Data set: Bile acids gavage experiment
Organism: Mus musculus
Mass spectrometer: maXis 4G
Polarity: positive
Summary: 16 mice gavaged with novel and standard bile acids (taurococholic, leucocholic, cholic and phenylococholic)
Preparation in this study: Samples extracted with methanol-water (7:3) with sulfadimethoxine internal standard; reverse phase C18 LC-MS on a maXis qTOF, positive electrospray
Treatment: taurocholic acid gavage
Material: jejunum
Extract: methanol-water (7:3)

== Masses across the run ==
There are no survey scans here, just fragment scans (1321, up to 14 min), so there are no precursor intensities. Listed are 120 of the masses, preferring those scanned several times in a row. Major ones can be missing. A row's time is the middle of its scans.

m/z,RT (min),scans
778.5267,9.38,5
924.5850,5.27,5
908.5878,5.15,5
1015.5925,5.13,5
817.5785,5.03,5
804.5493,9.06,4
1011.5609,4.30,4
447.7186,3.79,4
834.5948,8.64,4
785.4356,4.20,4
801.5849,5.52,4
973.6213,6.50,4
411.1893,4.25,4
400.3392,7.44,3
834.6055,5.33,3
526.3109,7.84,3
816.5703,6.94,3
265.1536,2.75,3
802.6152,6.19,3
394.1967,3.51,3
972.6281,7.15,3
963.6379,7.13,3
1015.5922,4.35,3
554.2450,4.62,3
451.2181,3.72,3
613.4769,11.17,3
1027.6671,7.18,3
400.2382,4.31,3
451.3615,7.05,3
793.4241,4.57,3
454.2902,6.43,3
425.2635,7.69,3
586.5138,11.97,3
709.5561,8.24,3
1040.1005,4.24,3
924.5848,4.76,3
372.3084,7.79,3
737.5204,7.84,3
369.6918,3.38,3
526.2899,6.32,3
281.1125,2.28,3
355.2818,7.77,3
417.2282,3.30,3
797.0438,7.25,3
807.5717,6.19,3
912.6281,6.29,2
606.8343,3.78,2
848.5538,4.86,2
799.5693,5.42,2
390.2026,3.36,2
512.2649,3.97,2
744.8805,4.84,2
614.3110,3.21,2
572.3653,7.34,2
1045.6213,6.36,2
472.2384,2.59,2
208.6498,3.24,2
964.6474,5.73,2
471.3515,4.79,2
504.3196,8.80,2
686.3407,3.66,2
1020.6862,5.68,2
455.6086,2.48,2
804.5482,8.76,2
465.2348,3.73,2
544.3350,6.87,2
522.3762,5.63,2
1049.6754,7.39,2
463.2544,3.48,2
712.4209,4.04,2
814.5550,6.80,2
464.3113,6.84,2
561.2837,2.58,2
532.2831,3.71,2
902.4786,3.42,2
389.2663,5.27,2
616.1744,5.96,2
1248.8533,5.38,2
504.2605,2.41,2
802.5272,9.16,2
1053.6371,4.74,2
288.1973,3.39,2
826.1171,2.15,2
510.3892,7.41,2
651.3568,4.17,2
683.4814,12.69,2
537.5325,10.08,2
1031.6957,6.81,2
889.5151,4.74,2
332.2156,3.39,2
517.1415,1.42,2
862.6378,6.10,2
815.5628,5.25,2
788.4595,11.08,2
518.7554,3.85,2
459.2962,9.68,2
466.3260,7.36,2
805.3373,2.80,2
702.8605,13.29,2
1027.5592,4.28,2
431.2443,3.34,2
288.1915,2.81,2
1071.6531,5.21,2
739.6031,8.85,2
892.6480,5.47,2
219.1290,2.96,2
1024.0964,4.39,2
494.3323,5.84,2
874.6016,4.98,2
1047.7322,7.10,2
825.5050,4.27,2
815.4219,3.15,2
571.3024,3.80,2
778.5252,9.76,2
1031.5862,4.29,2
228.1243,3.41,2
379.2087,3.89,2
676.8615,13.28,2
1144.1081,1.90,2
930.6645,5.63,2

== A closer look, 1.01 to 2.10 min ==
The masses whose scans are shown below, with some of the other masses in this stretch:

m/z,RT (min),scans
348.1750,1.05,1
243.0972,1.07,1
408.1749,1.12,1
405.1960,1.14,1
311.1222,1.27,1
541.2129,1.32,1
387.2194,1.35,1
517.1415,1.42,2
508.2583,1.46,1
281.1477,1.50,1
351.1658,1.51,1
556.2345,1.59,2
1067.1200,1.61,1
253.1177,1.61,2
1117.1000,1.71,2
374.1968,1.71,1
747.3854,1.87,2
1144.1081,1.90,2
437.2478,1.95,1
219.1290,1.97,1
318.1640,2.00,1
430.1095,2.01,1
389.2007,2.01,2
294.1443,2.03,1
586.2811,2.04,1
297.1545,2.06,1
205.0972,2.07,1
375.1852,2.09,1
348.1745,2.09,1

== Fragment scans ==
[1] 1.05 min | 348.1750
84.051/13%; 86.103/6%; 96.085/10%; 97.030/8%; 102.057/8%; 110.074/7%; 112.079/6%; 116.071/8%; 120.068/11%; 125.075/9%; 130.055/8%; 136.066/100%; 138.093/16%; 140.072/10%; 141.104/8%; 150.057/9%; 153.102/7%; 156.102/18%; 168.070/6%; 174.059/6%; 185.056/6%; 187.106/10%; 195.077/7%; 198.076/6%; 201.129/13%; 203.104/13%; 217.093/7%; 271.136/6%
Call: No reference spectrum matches. No formula scored well. By mass alone: 140.072 C7H10NO2+, 116.071 C5H10NO2+.

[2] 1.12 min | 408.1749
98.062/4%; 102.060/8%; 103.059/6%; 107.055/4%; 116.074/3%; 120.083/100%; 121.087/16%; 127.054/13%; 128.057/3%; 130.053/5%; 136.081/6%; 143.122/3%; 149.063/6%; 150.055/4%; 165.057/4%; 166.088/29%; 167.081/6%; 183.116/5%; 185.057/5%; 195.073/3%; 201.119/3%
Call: Tentative composition C19H26N3O7+. This scan alone may not settle the call. Much of the strong signal is not assigned to this ion.

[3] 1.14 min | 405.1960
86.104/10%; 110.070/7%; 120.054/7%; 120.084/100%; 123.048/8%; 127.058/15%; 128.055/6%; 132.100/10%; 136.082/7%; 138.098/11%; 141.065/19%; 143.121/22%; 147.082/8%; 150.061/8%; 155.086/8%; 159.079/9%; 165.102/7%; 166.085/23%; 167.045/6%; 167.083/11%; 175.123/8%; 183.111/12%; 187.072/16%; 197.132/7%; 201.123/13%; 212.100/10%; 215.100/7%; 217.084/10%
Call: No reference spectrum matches. No formula scored well. By mass alone: 155.086 C12H11+.

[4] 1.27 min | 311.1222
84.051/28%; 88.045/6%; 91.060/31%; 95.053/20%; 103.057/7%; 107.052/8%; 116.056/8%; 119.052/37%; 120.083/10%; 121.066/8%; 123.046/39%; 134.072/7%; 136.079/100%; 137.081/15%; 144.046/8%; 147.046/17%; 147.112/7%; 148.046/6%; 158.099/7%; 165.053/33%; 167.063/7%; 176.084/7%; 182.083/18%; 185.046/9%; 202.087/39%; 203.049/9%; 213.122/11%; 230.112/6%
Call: Composition C14H19N2O6+; not identified further. Much of the strong signal is not assigned to this ion.

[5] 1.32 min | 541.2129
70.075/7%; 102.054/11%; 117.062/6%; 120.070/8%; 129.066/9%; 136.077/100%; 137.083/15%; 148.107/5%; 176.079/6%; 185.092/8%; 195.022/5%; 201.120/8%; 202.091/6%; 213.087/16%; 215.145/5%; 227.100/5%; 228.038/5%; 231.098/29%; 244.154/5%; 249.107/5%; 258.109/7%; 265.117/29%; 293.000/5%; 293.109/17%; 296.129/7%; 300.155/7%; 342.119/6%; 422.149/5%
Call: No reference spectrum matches. No formula scored well. By mass alone: 129.066 C5H9N2O2+, 102.054 C4H8NO2+.

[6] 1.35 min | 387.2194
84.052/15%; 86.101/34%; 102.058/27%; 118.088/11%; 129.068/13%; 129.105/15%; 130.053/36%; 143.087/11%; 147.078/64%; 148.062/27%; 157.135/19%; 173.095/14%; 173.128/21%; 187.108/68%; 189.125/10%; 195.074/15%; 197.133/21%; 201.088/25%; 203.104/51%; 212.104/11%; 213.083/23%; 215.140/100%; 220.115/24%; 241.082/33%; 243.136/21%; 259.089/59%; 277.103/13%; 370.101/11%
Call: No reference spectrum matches. No formula scored well. By mass alone: 148.062 C6H6N5+.

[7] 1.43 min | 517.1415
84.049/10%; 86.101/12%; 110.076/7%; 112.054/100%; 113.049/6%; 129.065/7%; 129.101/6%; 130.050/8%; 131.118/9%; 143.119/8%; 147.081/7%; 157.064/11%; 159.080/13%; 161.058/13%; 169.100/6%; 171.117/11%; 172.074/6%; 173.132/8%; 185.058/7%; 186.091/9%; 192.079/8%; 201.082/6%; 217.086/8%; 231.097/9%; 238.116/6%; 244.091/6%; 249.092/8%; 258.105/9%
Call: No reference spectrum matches. No formula scored well. By mass alone: 171.117 C13H15+, 130.050 C5H8NO3+.

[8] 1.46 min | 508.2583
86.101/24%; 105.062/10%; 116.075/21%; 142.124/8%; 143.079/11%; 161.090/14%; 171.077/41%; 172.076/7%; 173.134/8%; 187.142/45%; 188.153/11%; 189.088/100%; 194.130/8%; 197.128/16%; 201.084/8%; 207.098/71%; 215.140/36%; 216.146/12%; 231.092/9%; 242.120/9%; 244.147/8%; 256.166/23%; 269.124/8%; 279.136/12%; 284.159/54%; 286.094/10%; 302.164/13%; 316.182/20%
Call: Composition C20H38N5O10+; not identified further. Confidence 0.91.
Peak assignments: 171.077 = C7H11N2O3+ | 172.076 = C11H10NO+ | 194.130 = C10H16N3O+ | 197.128 = C8H15N5O+• | 207.098 = C7H15N2O5+ | 215.140 = C10H19N2O3+ | 231.092 = C16H11N2+ | 256.166 = C12H22N3O3+ | 279.136 = C17H17N3O+• | 302.164 = C17H22N2O3+• | 316.182 = C9H26N5O7+
Possible structures for C20H37N5O10 [M+H]+ (probability): CC(C)CC(NC(=O)C(NC(=O)C(CO)NC(=O)C(N)CO)C(C)O)C(=O)NC(C(=O)O)C(C)O 0.06 | CC(C)C(NC(=O)C(N)C(C)O)C(=O)NC(C(=O)NC(CO)C(=O)NC(C(=O)O)C(C)O)C(C)O 0.04 | CC(C)CC(NC(=O)C(N)C(C)O)C(=O)NC(CO)C(=O)NC(C(=O)NC(CO)C(=O)O)C(C)O (in silico) 0.04 | none of these 0.86

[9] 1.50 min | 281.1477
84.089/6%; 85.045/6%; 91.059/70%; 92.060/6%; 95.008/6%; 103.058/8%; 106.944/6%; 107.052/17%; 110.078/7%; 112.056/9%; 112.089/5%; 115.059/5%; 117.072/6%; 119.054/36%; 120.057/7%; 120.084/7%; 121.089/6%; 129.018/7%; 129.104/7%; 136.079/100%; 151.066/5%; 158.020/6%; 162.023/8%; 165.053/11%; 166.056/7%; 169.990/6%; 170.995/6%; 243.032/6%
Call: Ion C14H21N2O4+, likely [M+H]+ of C14H20N2O4; structure open. Much of the strong signal is not assigned to this ion.

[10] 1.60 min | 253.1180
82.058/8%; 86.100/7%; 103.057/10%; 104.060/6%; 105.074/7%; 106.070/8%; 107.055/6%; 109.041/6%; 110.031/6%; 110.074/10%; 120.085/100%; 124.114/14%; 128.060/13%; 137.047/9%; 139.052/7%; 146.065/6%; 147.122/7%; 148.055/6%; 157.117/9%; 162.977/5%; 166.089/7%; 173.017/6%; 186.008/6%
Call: Tentative composition C12H17N2O4+. This scan alone may not settle the call. Much of the strong signal is not assigned to this ion.

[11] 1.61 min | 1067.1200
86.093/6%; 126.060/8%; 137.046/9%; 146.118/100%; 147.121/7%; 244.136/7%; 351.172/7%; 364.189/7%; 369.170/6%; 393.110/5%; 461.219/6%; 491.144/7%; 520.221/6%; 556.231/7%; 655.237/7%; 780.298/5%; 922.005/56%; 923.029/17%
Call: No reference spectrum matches. No formula scored well. By mass alone: 146.118 C7H16NO2+, 137.046 C5H5N4O+.

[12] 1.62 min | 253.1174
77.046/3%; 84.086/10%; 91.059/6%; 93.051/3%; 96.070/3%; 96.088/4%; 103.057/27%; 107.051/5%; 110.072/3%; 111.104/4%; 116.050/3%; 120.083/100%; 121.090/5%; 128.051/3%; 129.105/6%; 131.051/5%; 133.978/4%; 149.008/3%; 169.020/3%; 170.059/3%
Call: Composition C12H17N2O4+; not identified further. Much of the strong signal is not assigned to this ion.

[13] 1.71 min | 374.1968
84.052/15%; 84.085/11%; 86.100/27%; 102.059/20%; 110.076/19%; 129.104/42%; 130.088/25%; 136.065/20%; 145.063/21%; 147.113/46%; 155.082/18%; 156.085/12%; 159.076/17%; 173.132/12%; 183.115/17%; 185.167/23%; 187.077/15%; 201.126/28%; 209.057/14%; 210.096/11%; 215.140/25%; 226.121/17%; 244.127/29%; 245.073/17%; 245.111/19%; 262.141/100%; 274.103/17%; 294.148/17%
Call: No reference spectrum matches. No formula scored well. By mass alone: 173.132 C13H17+, 159.076 C6H11N2O3+, 147.113 C6H15N2O2+.

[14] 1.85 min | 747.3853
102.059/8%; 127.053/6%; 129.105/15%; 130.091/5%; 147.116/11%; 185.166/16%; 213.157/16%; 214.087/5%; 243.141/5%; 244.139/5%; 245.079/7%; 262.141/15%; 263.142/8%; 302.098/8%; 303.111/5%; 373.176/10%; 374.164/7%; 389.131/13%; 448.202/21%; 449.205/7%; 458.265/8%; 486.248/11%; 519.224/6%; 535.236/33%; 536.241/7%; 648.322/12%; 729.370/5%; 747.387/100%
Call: Ion C31H55N8O13+, likely [M+H]+ of C31H54N8O13; structure open. This scan alone may not settle the call. Confidence 0.73.
Peak assignments: 127.053 = C10H7+ | 185.166 = C10H21N2O+ | 214.087 = C13H12NO2+ | 245.079 = C10H9N6O2+ | 303.111 = C15H11N8+ | 374.164 = C9H24N7O9+ | 458.265 = C25H36N3O5+ | 519.224 = C16H35N6O13+ | 535.236 = C20H35N6O11+ | 648.322 = C26H46N7O12+ loss of C5H9NO | 747.387 = precursor
Possible structures for C31H54N8O13 [M+H]+ (probability): CC(C)CC(NC(=O)C(N)C(C)C)C(=O)NC(CO)C(=O)NCC(=O)NC(CCC(=O)O)C(=O)NC(CC(=O)O)C(=O)NC(CCCCN)C(=O)O 0.28 | CCC(C)C(NC(=O)C(N)C(C)C)C(=O)NC(CO)C(=O)NCC(=O)NC(CCC(=O)O)C(=O)NC(CC(=O)O)C(=O)NC(CCCCN)C(=O)O (in silico) 0.06 | CC(C)CC(NC(=O)C(N)C(C)C)C(=O)NC(CO)C(=O)NC(C)C(=O)NC(CC(=O)O)C(=O)NC(CC(=O)O)C(=O)NC(CCCCN)C(=O)O 0.03 | none of these 0.63

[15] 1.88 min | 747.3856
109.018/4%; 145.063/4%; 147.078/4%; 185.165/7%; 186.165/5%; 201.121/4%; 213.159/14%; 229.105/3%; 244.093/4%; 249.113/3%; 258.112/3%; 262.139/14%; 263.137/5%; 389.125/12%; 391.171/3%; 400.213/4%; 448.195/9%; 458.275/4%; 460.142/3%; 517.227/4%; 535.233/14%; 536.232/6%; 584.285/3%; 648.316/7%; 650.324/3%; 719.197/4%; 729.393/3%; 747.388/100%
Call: Ion C31H55N8O13+, likely [M+H]+ of C31H54N8O13; structure open. This scan alone may not settle the call. Confidence 0.72.
Peak assignments: 145.063 = C8H7N3+• | 147.078 = C8H9N3+• | 185.165 = C10H21N2O+ | 229.105 = C7H13N6O3+ | 244.093 = C9H14N3O5+ | 258.112 = C15H16NO3+ | 263.137 = C10H15N8O+ | 460.142 = C15H22N7O10+ | 535.233 = C15H35N8O13+ | 536.232 = C19H34N7O11+ | 650.324 = C27H48N5O13+ loss of C4H7N3 | 747.388 = precursor
Possible structures for C31H54N8O13 [M+H]+ (probability): CC(C)CC(NC(=O)C(N)C(C)C)C(=O)NC(CO)C(=O)NCC(=O)NC(CCC(=O)O)C(=O)NC(CC(=O)O)C(=O)NC(CCCCN)C(=O)O 0.28 | CCC(C)C(NC(=O)C(N)C(C)C)C(=O)NC(CO)C(=O)NCC(=O)NC(CCC(=O)O)C(=O)NC(CC(=O)O)C(=O)NC(CCCCN)C(=O)O (in silico) 0.06 | CC(C)CC(NC(=O)C(N)C(C)C)C(=O)NC(CO)C(=O)NC(C)C(=O)NC(CC(=O)O)C(=O)NC(CC(=O)O)C(=O)NC(CCCCN)C(=O)O 0.03 | none of these 0.63

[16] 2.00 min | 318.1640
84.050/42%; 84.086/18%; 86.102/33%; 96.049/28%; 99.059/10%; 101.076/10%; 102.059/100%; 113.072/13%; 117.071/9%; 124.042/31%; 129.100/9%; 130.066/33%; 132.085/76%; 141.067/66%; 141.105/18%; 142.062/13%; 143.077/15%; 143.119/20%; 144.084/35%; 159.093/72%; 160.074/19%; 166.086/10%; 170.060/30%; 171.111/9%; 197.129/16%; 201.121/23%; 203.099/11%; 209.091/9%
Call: Tentative composition C13H24N3O6+. This spectrum alone may not be enough to confirm it.

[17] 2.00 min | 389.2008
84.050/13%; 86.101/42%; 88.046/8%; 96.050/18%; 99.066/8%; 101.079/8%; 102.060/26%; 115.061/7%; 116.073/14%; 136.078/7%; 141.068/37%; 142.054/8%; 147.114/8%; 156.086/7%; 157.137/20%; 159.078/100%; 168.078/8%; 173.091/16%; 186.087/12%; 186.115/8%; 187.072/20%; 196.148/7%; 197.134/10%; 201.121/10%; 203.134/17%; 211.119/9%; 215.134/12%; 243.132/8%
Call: Tentative composition C16H29N4O7+. This scan alone may not settle the call. Much of the strong signal is not assigned to this ion.

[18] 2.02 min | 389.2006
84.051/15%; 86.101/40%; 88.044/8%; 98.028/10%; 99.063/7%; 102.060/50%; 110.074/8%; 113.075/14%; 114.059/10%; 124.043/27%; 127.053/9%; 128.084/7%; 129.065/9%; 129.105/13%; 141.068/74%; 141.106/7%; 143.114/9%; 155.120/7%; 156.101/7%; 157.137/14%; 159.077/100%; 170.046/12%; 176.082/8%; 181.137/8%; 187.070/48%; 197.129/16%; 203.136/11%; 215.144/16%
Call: Tentative composition C16H29N4O7+. Much of the strong signal is not assigned to this ion.

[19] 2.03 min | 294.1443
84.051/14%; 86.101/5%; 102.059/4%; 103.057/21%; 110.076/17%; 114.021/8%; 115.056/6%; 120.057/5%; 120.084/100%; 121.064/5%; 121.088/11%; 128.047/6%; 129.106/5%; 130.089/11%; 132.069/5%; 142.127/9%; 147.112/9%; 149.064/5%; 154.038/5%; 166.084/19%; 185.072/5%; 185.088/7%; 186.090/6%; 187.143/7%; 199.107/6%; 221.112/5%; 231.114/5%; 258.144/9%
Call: Composition C14H20N3O4+; not identified further. This scan alone may not settle the call. Much of the strong signal is not assigned to this ion.

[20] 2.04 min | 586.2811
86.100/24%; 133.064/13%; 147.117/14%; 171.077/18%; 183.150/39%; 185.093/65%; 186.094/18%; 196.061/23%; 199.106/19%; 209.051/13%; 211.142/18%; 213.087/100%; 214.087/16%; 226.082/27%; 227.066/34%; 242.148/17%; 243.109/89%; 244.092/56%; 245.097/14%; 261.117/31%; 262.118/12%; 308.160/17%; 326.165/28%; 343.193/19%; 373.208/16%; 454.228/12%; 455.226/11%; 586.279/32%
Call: Ion C24H40N7O10+, likely [M+H]+ of C24H39N7O10; structure open. Confidence 0.94. Class: Polypeptides.
Peak assignments: 133.064 = C9H9O+ | 147.117 = C11H15+ | 171.077 = C7H11N2O3+ | 183.150 = C10H19N2O+ | 185.093 = C8H13N2O3+ | 199.106 = C7H13N5O2+• | 213.087 = C9H13N2O4+ | 214.087 = C13H12NO2+ | 226.082 = C9H12N3O4+ | 227.066 = C9H11N2O5+ | 242.148 = C9H18N6O2+• | 243.109 = C9H15N4O4+ | 244.092 = C9H14N3O5+ | 326.165 = C19H22N2O3+• | 455.226 = C19H31N6O7+ | 586.279 = precursor
Possible structures for C24H39N7O10 [M+H]+ (probability): CC(C)CC(NC(=O)C1CCCN1C(=O)C(N)CC(=O)O)C(=O)NC(CCC(N)=O)C(=O)NC(CC(N)=O)C(=O)O (in silico) 0.12 | none of these 0.88

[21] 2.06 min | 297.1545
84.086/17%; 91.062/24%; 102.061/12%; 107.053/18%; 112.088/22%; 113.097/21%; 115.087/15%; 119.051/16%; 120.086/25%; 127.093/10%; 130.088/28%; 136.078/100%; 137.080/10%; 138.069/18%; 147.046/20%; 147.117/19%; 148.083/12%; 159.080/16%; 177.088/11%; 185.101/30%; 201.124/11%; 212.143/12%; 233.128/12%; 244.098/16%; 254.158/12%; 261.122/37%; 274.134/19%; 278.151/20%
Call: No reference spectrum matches. No formula scored well. By mass alone: 115.087 C5H11N2O+, 113.097 C7H13O+.

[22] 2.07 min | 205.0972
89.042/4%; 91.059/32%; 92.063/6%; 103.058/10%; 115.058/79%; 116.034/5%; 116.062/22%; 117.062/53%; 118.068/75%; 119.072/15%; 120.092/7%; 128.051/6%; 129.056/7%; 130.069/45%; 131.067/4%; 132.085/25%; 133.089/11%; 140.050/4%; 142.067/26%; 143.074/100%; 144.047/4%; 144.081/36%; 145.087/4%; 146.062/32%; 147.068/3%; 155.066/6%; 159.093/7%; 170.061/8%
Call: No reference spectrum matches. No formula scored well. By mass alone: 144.081 C10H10N+, 129.056 C6H9O3+.

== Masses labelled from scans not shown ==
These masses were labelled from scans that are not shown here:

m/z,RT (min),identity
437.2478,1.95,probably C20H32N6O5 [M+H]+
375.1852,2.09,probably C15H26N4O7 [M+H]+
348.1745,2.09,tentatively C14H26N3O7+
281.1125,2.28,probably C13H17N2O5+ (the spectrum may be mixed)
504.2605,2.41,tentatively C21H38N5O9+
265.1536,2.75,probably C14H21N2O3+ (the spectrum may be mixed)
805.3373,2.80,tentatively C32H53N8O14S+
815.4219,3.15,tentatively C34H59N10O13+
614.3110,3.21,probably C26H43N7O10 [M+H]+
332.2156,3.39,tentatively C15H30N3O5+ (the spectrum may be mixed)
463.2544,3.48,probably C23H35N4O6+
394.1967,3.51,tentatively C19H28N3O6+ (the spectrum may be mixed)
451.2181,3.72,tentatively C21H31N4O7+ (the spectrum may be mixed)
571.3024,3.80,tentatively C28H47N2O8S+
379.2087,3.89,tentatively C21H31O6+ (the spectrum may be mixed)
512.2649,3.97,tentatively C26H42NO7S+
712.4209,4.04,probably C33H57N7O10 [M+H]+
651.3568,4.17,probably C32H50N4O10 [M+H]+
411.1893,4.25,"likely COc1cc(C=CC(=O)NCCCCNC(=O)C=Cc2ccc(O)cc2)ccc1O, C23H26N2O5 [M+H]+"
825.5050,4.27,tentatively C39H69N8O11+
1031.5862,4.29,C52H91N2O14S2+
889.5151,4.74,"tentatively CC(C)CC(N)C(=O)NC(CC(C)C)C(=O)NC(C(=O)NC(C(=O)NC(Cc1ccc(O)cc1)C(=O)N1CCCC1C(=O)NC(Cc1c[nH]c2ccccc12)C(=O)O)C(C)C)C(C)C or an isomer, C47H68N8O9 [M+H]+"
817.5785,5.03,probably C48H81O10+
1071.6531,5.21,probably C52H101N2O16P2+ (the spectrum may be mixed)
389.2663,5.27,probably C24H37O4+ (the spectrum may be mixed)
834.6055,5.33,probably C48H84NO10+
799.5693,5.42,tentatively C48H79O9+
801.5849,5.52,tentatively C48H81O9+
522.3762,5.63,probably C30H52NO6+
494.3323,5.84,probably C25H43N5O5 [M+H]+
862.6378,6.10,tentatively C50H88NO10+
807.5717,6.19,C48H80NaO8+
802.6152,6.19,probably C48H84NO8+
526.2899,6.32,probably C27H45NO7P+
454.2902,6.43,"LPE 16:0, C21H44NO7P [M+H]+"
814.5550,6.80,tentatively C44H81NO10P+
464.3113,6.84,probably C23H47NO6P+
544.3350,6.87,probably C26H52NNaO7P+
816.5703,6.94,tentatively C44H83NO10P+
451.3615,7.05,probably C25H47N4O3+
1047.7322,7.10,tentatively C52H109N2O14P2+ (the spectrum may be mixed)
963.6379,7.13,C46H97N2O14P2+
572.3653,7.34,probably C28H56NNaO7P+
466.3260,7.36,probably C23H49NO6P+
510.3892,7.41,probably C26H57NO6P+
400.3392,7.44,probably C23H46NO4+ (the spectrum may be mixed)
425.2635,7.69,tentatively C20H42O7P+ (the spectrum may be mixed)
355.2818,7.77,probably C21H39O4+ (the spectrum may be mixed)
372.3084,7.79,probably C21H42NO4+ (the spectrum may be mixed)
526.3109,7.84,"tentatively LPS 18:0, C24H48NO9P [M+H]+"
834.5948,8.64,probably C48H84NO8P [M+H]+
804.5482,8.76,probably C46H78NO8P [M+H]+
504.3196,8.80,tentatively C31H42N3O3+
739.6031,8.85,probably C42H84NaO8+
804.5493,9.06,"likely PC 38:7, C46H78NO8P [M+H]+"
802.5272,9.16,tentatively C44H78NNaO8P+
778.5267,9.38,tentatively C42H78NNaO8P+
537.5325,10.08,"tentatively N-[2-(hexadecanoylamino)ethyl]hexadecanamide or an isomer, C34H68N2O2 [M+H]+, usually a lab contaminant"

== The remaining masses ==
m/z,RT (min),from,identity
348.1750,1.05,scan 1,unassigned
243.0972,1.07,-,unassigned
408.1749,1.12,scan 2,tentatively C19H26N3O7+ (the spectrum may be mixed)
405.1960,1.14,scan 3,unassigned
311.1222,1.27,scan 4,probably C14H19N2O6+ (the spectrum may be mixed)
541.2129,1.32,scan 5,unassigned
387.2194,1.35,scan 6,unassigned
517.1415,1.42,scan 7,unassigned
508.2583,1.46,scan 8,C20H38N5O10+
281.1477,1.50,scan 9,probably C14H20N2O4 [M+H]+ (the spectrum may be mixed)
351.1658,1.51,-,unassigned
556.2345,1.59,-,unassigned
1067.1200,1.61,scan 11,unassigned
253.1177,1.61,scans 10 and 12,tentatively C12H17N2O4+ (the spectrum may be mixed)
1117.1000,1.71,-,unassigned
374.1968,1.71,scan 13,unassigned
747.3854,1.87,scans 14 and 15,probably C31H54N8O13 [M+H]+
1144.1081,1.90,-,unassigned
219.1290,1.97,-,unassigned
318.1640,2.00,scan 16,tentatively C13H24N3O6+
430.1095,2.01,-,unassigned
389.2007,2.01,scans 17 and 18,tentatively C16H29N4O7+ (the spectrum may be mixed)
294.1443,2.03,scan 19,probably C14H20N3O4+ (the spectrum may be mixed)
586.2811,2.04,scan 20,probably C24H39N7O10 [M+H]+
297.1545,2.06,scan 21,unassigned
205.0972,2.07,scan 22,unassigned
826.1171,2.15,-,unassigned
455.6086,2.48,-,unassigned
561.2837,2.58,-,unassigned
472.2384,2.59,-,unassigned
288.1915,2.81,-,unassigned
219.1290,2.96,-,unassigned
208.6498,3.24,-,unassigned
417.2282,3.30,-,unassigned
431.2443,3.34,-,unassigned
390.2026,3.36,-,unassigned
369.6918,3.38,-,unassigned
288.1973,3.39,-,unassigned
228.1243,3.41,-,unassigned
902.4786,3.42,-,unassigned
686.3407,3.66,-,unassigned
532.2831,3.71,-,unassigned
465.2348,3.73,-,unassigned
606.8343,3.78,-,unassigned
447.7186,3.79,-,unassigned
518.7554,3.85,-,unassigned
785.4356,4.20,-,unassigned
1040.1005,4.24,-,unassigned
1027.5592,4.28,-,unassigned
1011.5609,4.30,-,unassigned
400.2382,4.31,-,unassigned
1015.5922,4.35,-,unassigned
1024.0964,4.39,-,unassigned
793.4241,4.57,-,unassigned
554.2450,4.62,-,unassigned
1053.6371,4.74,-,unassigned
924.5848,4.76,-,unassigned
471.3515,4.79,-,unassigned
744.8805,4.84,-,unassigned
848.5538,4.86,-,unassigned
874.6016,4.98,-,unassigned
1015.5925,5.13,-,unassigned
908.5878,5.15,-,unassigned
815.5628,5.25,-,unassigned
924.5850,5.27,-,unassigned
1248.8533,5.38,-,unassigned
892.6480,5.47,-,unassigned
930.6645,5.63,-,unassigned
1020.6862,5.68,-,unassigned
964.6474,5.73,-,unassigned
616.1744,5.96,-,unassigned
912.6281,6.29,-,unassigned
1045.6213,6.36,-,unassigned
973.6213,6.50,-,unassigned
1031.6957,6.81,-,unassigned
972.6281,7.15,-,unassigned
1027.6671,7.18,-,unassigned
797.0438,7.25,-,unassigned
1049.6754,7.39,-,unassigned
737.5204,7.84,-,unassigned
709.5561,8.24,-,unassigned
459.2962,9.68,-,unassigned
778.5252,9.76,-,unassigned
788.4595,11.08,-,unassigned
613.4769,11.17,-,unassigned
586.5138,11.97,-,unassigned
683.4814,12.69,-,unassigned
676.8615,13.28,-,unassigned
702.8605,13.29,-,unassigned